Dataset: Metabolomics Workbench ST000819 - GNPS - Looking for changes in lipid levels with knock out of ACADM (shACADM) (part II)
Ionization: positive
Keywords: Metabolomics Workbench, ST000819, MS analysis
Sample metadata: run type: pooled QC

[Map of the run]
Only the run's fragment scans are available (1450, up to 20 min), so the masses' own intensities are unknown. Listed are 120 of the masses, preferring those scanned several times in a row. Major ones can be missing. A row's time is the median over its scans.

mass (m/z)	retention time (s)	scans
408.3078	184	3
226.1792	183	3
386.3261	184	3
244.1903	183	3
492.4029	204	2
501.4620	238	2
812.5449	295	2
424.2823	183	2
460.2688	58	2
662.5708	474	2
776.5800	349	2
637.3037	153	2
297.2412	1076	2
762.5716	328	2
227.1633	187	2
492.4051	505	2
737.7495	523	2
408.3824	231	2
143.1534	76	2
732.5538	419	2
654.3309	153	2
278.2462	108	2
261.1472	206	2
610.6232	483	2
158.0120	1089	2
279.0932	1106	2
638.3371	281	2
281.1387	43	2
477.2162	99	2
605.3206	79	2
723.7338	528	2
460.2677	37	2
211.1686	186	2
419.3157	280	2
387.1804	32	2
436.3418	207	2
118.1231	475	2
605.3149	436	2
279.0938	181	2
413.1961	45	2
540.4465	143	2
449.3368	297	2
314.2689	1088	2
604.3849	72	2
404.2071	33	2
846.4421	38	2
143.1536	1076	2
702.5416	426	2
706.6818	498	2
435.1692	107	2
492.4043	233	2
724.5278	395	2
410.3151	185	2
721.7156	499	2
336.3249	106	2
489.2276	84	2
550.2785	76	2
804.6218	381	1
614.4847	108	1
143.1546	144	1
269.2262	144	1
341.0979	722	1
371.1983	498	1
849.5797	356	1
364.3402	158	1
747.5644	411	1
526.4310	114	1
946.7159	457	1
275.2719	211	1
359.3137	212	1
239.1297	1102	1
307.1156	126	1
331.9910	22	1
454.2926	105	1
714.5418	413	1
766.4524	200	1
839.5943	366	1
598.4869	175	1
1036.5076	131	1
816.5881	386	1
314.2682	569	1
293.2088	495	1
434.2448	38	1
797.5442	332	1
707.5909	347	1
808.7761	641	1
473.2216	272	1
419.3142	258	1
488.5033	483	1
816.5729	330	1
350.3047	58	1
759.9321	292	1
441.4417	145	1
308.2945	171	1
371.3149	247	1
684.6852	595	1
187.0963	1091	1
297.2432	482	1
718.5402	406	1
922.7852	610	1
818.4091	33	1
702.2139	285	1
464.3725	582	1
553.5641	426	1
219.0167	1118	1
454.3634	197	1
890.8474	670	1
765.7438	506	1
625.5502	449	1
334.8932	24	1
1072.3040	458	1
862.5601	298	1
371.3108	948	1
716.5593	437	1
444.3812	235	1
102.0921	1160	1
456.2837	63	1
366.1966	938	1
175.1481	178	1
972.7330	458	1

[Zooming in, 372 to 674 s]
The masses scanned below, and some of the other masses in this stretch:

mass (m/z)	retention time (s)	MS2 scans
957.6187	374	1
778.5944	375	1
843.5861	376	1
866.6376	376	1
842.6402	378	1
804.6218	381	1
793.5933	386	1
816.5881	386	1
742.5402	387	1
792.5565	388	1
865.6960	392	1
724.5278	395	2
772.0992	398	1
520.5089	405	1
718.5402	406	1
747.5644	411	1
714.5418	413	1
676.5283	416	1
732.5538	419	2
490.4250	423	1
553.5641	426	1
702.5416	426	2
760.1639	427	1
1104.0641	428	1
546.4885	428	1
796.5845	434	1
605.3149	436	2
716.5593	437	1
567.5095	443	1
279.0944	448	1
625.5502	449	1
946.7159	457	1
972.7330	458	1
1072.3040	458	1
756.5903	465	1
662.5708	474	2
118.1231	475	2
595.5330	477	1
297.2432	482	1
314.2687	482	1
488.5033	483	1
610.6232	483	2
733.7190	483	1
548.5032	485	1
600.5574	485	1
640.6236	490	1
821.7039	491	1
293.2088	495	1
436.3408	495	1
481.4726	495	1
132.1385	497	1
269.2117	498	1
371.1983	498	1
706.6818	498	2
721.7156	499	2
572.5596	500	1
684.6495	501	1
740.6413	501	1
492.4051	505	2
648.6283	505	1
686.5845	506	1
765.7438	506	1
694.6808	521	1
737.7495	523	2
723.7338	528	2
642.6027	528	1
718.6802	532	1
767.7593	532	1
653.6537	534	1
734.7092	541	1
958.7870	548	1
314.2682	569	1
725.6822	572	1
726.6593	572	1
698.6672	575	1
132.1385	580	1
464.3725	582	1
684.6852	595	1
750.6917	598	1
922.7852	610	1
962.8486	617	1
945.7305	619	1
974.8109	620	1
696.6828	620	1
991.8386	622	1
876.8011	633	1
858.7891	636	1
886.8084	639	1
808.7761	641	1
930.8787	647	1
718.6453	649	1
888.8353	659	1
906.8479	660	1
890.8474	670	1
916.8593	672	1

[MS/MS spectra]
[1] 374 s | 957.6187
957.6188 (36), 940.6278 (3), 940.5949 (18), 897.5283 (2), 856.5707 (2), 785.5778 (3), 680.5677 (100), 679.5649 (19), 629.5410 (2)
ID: Best ion formula, uncertain: C51H91NO13P+. The selected precursor is its M+1 isotope peak. Estimated probability 0.72.

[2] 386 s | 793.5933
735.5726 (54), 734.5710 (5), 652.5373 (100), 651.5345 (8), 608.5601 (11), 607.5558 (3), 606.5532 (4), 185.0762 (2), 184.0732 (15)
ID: Likely the lipid PC O-38:6 (C46H82NO7P, [M+H]+). The selected precursor is its M+1 isotope peak. Estimated probability 0.78.

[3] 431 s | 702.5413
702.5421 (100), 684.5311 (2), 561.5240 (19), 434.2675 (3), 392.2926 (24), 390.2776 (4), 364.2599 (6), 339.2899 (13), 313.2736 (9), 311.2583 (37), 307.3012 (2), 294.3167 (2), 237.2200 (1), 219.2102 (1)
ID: Tentatively the lipid PE O-34:2 (C39H76NO7P, [M+H]+). Estimated probability 0.51.
Fragment ions:
  702.5421 C39H77NO7P+ precursor
  684.5311 C39H75NO6P+ loss of H2O
  561.5240 C37H69O3+
  434.2675 C21H41NO6P+
  392.2926 C20H43NO4P+
  390.2776 C20H41NO4P+
  364.2599 C18H39NO4P+
  339.2899 C21H39O3+
  313.2736 C19H37O3+
  311.2583 C19H35O3+
  307.3012 C21H39O+
  294.3167 C20H40N+

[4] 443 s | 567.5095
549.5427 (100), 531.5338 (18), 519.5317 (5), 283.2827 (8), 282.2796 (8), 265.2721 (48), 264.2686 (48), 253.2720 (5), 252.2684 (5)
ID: Best ion formula, uncertain: C34H67N2O4+. Some main peaks are unassigned, so the spectrum may be mixed.

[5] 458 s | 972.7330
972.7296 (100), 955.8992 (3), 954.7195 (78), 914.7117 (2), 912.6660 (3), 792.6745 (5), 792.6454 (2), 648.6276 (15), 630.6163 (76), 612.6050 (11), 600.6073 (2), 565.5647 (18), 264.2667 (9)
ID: Tentatively the lipid Hex2Cer 42:2;O2 (C54H101NO13, [M+H]+). Estimated probability 0.57.
Fragment ions:
  972.7296 C54H102NO13+ precursor
  954.7195 C54H100NO12+ loss of H2O
  792.6745 C48H90NO7+
  648.6276 C42H82NO3+
  630.6163 C42H80NO2+
  264.2667 C18H34N+

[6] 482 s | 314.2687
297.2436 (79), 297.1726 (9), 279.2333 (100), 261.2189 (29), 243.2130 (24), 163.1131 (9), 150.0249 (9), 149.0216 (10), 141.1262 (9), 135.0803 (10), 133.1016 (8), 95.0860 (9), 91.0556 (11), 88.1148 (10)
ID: Best ion formula, uncertain: C18H36NO3+. This ion alone may not settle the call. Estimated probability 0.78.
Fragment ions:
  297.2436 C18H33O3+ loss of NH3
  279.2333 C18H31O2+ loss of H2O + NH3
  135.0803 C9H11O+
  133.1016 C10H13+
  95.0860 C7H11+

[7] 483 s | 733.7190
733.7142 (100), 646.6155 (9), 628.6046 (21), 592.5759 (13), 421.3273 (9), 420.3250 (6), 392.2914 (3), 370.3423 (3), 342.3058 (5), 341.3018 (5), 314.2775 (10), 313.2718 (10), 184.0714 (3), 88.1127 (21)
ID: Fragments with one fitting formula: 88.1127 C5H14N+. Candidate ion formulas, none certain: C47H93N2O3+, score 0.14.

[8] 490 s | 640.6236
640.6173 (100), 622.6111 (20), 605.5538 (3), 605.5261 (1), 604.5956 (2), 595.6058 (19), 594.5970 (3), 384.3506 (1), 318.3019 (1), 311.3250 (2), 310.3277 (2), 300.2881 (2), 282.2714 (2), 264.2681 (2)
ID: Losses from the precursor: H2O to 622.6111. Candidate ion formulas, none certain: C40H82NO4+, score 0.95. Top candidate: [M+H]+ of C40H81NO4. Assuming C40H82NO4+: assigned product ions: 622.6111 C40H80NO3+, 595.6058 C39H79O3+, 318.3019 C18H40NO3+, 300.2881 C18H38NO2+, 264.2681 C18H34N+.

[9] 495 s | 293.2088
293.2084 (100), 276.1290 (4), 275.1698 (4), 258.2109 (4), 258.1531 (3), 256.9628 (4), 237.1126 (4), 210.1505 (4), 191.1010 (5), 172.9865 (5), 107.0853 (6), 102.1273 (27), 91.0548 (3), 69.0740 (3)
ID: Fragments with one fitting formula: 102.1273 C6H16N+, 91.0548 C7H7+.

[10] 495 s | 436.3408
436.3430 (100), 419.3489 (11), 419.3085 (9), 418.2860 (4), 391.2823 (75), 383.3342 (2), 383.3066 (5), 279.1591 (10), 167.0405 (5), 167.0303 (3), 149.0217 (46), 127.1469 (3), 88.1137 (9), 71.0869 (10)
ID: Composition C26H46NO4+; not identified further. This scan alone may not settle the call.

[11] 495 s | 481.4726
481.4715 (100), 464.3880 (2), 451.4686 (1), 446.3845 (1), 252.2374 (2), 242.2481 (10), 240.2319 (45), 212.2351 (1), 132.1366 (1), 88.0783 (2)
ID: Candidate ion formulas, none certain: C30H61N2O2+, score 0.55. Top candidate: [M+H]+ of C30H60N2O2. Assuming C30H61N2O2+: fragments: 242.2481 C15H32NO+, 240.2319 C15H30NO+.

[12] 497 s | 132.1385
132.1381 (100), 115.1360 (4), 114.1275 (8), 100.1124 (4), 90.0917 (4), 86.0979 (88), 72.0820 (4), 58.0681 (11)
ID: Composition C7H18NO+; not identified further.

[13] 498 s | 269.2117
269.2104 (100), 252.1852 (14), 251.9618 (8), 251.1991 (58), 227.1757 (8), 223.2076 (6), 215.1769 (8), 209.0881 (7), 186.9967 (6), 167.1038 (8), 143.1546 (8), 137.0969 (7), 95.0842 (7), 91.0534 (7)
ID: Best ion formula, uncertain: C16H29O3+.

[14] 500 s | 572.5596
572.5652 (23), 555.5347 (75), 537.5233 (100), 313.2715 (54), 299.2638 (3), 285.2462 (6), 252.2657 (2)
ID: Best ion formula, uncertain: C35H74NO4+.
Fragment ions:
  572.5652 C35H74NO4+ precursor
  555.5347 C35H71O4+ loss of NH3
  537.5233 C35H69O3+ loss of H2O + NH3
  313.2715 C19H37O3+

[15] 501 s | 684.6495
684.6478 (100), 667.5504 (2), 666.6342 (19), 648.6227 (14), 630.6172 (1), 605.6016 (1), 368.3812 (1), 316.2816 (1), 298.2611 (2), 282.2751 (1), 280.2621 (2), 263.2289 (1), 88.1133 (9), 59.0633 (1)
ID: Best ion formula, uncertain: C42H86NO5+. This scan alone may not settle the call.

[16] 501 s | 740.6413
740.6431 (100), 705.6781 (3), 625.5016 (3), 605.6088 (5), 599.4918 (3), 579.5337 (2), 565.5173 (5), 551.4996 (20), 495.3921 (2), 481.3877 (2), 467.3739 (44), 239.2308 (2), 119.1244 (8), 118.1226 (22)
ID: Best ion formula, uncertain: C44H86NO7+. Estimated probability 0.75. Likely class: Glycerolipids.
Fragment ions:
  740.6431 C44H86NO7+ precursor
  625.5016 C37H69O7+
  599.4918 C35H67O7+
  579.5337 C37H71O4+
  565.5173 C36H69O4+
  551.4996 C35H67O4+
  481.3877 C29H53O5+
  467.3739 C28H51O5+

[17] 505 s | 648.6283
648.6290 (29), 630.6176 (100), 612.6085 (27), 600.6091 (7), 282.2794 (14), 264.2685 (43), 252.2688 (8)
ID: ceramide; Cer 18:1;O2/24:1; C42H81NO3; [M+H]+.
Fragment ions:
  648.6290 C42H82NO3+ precursor
  630.6176 C42H80NO2+ loss of H2O
  612.6085 C42H78NO+ loss of 2 H2O
  600.6091 C41H78NO+ loss of CH4O2
  282.2794 C18H36NO+
  264.2685 C18H34N+
  252.2688 C17H34N+

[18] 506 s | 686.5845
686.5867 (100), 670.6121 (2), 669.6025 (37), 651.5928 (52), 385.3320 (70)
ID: Appears at about the same time as scan 17, and the two masses fit one molecule, C42H81NO3, as [M+H]+ there and [M+K]+ here. The ion is then C42H81KNO3+.

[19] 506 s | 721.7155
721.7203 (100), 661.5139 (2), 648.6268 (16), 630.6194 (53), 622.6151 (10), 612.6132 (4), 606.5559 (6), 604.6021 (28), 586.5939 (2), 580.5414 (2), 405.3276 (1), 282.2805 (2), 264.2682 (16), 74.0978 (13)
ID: Candidate ion formulas, none certain: C46H93N2O3+, score 0.11.

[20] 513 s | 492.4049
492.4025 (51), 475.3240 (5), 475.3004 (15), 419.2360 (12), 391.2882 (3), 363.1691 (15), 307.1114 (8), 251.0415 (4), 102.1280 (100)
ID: Fragments with one fitting formula: 102.1280 C6H16N+. Candidate ion formulas, none certain: C30H54NO4+, score 0.09.

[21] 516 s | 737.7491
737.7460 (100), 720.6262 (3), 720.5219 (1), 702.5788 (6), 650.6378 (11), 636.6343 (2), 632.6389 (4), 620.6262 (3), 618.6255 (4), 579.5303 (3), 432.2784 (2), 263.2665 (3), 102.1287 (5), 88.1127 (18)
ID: Fragments with one fitting formula: 102.1287 C6H16N+, 88.1127 C5H14N+.

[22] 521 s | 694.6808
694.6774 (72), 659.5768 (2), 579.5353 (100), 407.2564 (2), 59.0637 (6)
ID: Reads as inorganic or metal-containing ion. Estimated probability 0.80.

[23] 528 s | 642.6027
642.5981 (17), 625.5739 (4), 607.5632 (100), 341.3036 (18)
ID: Best ion formula, uncertain: C39H80NO5+.
Fragment ions:
  642.5981 C39H80NO5+ precursor
  607.5632 C39H75O4+ loss of H2O + NH3
  341.3036 C21H41O3+

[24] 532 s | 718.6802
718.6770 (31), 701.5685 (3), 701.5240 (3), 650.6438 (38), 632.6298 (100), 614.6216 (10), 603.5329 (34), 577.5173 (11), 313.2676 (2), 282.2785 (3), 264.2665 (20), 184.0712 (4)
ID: Candidate ion formulas, none certain: C45H88N3O3+, score 0.39.

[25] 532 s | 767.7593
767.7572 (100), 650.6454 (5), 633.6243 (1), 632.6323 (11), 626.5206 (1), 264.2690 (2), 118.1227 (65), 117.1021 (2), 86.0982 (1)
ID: Best ion formula, uncertain: C48H99N2O4+. This ion alone may not settle the call. Estimated probability 0.60.
Fragment ions:
  767.7572 C48H99N2O4+ precursor
  650.6454 C42H84NO3+
  118.1227 C6H16NO+

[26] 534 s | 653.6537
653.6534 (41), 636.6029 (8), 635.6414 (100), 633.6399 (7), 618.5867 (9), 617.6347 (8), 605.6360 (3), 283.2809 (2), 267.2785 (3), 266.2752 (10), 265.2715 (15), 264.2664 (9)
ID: Losses from the precursor: H2O to 635.6414. Candidate ion formulas, none certain: C41H85N2O3+, score 0.92. Top candidate: [M+H]+ of C41H84N2O3. Assuming C41H85N2O3+: assigned ions: 635.6414 C41H83N2O2+, 617.6347 C41H81N2O+.

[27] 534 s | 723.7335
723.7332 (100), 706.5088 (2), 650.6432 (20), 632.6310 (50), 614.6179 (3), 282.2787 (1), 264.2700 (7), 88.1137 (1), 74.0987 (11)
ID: Candidate ion formulas, none certain: C46H95N2O3+, score 0.15.

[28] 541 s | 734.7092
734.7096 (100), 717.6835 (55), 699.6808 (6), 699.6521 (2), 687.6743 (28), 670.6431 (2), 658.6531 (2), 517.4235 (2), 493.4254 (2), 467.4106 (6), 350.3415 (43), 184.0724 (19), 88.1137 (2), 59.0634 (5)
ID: Losses from the precursor: NH3 to 717.6835. Candidate ion formulas, none certain: C46H92N3O3+, score 0.70. Assuming C46H92N3O3+: assigned ions: 717.6835 C46H89N2O3+, 687.6743 C45H87N2O2+, 658.6531 C44H84NO2+, 350.3415 C23H44NO+.

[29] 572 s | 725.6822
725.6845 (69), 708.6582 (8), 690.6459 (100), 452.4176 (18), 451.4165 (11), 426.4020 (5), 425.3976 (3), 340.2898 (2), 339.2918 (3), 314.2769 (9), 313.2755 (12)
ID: Best ion formula, uncertain: C45H90NO5+. The selected precursor is its M+1 isotope peak.

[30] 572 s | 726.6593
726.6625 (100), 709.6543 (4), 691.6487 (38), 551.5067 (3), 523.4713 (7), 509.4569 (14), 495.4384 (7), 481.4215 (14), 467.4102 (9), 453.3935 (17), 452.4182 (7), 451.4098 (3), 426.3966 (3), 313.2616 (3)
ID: Best ion formula, uncertain: C44H88NO6+. Estimated probability 0.88. Likely class: Glycerolipids. This scan alone may not settle the call.
Fragment ions:
  726.6625 C44H88NO6+ precursor
  551.5067 C35H67O4+
  523.4713 C33H63O4+
  509.4569 C32H61O4+
  495.4384 C31H59O4+
  467.4102 C29H55O4+
  453.3935 C28H53O4+
  426.3966 C26H52NO3+

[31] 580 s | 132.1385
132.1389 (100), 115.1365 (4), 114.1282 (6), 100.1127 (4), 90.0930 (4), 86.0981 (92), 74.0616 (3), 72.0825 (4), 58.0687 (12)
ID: Best ion formula, uncertain: C7H18NO+. The call may need more than this one scan. Some main peaks are unassigned, so the spectrum may be mixed.

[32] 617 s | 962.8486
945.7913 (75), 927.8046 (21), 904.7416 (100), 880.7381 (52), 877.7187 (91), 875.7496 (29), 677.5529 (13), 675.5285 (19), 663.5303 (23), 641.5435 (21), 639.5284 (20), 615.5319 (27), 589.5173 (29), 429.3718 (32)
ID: Unknown.

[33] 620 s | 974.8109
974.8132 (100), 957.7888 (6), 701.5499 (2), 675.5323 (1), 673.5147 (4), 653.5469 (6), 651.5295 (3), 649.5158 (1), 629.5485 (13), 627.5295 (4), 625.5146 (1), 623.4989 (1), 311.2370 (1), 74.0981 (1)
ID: [M+NH4]+ of TG 60:9, C63H104O6 (rule-based lipid annotation).
Fragment ions:
  974.8132 C63H108NO6+ precursor
  957.7888 C63H105O6+ loss of NH3
  701.5499 C47H73O4+
  675.5323 C45H71O4+
  673.5147 C45H69O4+
  653.5469 C43H73O4+
  649.5158 C43H69O4+
  629.5485 C41H73O4+
  625.5146 C41H69O4+
  311.2370 C22H31O+

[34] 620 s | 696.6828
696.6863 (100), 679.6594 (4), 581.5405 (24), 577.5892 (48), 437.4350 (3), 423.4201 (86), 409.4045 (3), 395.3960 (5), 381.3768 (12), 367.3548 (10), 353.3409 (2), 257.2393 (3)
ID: Best ion formula, uncertain: C44H90NO4+. Estimated probability 0.70. Likely class: Fatty Acyls.
Fragment ions:
  696.6863 C44H90NO4+ precursor
  679.6594 C44H87O4+ loss of NH3
  577.5892 C39H77O2+
  423.4201 C28H55O2+
  367.3548 C24H47O2+

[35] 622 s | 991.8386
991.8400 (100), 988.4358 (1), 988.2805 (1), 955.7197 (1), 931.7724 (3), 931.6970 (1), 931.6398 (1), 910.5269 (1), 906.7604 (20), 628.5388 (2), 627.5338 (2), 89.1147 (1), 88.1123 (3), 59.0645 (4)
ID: Best ion formula, uncertain: C63H111N2O6+. This ion alone may not settle the call.

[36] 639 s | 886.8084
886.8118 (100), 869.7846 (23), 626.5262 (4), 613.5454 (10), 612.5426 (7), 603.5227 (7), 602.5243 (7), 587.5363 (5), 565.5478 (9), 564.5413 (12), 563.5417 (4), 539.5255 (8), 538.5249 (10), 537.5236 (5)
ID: Best ion formula, uncertain: C57H106NO5+. The selected precursor is its M+2 isotope peak. Estimated probability 0.77.

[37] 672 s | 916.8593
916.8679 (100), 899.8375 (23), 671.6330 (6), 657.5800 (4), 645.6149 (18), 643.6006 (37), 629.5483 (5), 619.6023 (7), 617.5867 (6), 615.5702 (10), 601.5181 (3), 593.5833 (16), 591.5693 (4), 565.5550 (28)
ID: Best ion formula, uncertain: C59H112NO5+.

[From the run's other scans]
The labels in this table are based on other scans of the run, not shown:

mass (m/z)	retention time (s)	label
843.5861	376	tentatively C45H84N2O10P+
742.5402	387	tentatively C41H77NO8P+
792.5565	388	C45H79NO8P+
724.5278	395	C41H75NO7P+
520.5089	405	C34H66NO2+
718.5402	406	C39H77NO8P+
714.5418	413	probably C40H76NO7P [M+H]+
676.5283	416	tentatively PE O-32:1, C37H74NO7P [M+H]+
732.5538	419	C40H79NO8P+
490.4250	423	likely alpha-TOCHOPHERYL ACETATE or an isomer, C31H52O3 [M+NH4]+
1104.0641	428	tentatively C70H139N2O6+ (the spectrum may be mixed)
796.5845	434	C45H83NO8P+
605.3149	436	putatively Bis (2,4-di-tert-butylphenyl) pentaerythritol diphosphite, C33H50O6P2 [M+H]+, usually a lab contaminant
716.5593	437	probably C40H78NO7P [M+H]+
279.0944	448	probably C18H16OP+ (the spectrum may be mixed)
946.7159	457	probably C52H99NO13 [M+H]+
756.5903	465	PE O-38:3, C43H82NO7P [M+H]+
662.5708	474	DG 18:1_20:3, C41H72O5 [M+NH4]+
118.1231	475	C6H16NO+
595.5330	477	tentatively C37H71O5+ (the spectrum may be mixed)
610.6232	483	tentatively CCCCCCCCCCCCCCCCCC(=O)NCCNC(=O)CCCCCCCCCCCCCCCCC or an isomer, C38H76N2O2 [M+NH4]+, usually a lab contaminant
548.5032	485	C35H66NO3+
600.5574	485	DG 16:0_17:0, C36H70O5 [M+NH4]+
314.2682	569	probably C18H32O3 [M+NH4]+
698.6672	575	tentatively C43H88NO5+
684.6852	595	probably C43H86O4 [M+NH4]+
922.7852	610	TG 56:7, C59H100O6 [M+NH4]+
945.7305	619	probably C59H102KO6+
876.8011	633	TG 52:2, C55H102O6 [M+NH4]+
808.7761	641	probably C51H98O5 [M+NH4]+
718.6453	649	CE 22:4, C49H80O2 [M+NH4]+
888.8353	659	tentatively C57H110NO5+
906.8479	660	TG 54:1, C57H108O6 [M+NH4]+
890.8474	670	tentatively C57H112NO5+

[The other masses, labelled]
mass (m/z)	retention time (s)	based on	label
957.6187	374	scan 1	perhaps an isotope peak of C51H91NO13P+
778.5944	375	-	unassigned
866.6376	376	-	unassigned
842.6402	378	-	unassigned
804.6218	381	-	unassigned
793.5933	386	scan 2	perhaps an isotope peak of C46H83NO7P+
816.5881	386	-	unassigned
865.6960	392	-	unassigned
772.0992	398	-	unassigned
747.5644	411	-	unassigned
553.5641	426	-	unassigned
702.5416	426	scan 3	tentatively PE O-34:2, C39H76NO7P [M+H]+
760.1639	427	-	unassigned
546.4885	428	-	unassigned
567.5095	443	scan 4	tentatively C34H67N2O4+ (the spectrum may be mixed)
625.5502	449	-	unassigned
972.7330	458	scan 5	tentatively Hex2Cer 42:2;O2, C54H101NO13 [M+H]+
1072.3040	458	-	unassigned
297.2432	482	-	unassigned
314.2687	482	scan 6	tentatively C18H36NO3+
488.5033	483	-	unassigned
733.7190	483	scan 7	unassigned
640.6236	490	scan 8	unassigned
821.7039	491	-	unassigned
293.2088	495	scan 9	unassigned
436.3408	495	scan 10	probably C26H46NO4+
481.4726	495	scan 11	unassigned
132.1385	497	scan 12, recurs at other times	probably C7H18NO+ (perhaps background, or a peak's tail)
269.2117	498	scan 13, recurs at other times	tentatively C16H29O3+ (perhaps background, or a peak's tail)
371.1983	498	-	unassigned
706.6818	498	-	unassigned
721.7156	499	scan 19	unassigned
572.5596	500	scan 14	tentatively C35H74NO4+
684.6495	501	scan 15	tentatively C42H86NO5+
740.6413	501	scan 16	tentatively C44H86NO7+
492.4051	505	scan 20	unassigned
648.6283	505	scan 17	Cer 18:1;O2/24:1, C42H81NO3 [M+H]+
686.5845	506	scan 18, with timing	probably [M+K]+ of the molecule that gives 648.6283 (Cer 18:1;O2/24:1)
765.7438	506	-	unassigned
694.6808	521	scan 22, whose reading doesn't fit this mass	unassigned
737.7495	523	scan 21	unassigned
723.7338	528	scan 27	unassigned
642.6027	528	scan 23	tentatively C39H80NO5+
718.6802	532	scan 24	unassigned
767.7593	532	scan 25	tentatively C48H99N2O4+
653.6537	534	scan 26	unassigned
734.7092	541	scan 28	unassigned
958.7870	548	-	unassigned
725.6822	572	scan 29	perhaps an isotope peak of C45H90NO5+
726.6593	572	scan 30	tentatively C44H88NO6+
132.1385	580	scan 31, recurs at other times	tentatively C7H18NO+ (the spectrum may be mixed) (perhaps background, or a peak's tail)
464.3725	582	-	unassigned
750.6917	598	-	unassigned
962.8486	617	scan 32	unassigned
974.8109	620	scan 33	TG 60:9, C63H104O6 [M+NH4]+
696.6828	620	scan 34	tentatively C44H90NO4+
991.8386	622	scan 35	tentatively C63H111N2O6+
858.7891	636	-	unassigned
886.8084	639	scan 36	perhaps an isotope peak of C57H106NO5+
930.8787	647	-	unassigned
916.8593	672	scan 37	perhaps an isotope peak of C59H112NO5+

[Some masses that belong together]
- At 505 s, 2 masses probably come from one molecule, Cer 18:1;O2/24:1 (C42H81NO3): 648.6283 [M+H]+ and 686.5845 [M+K]+.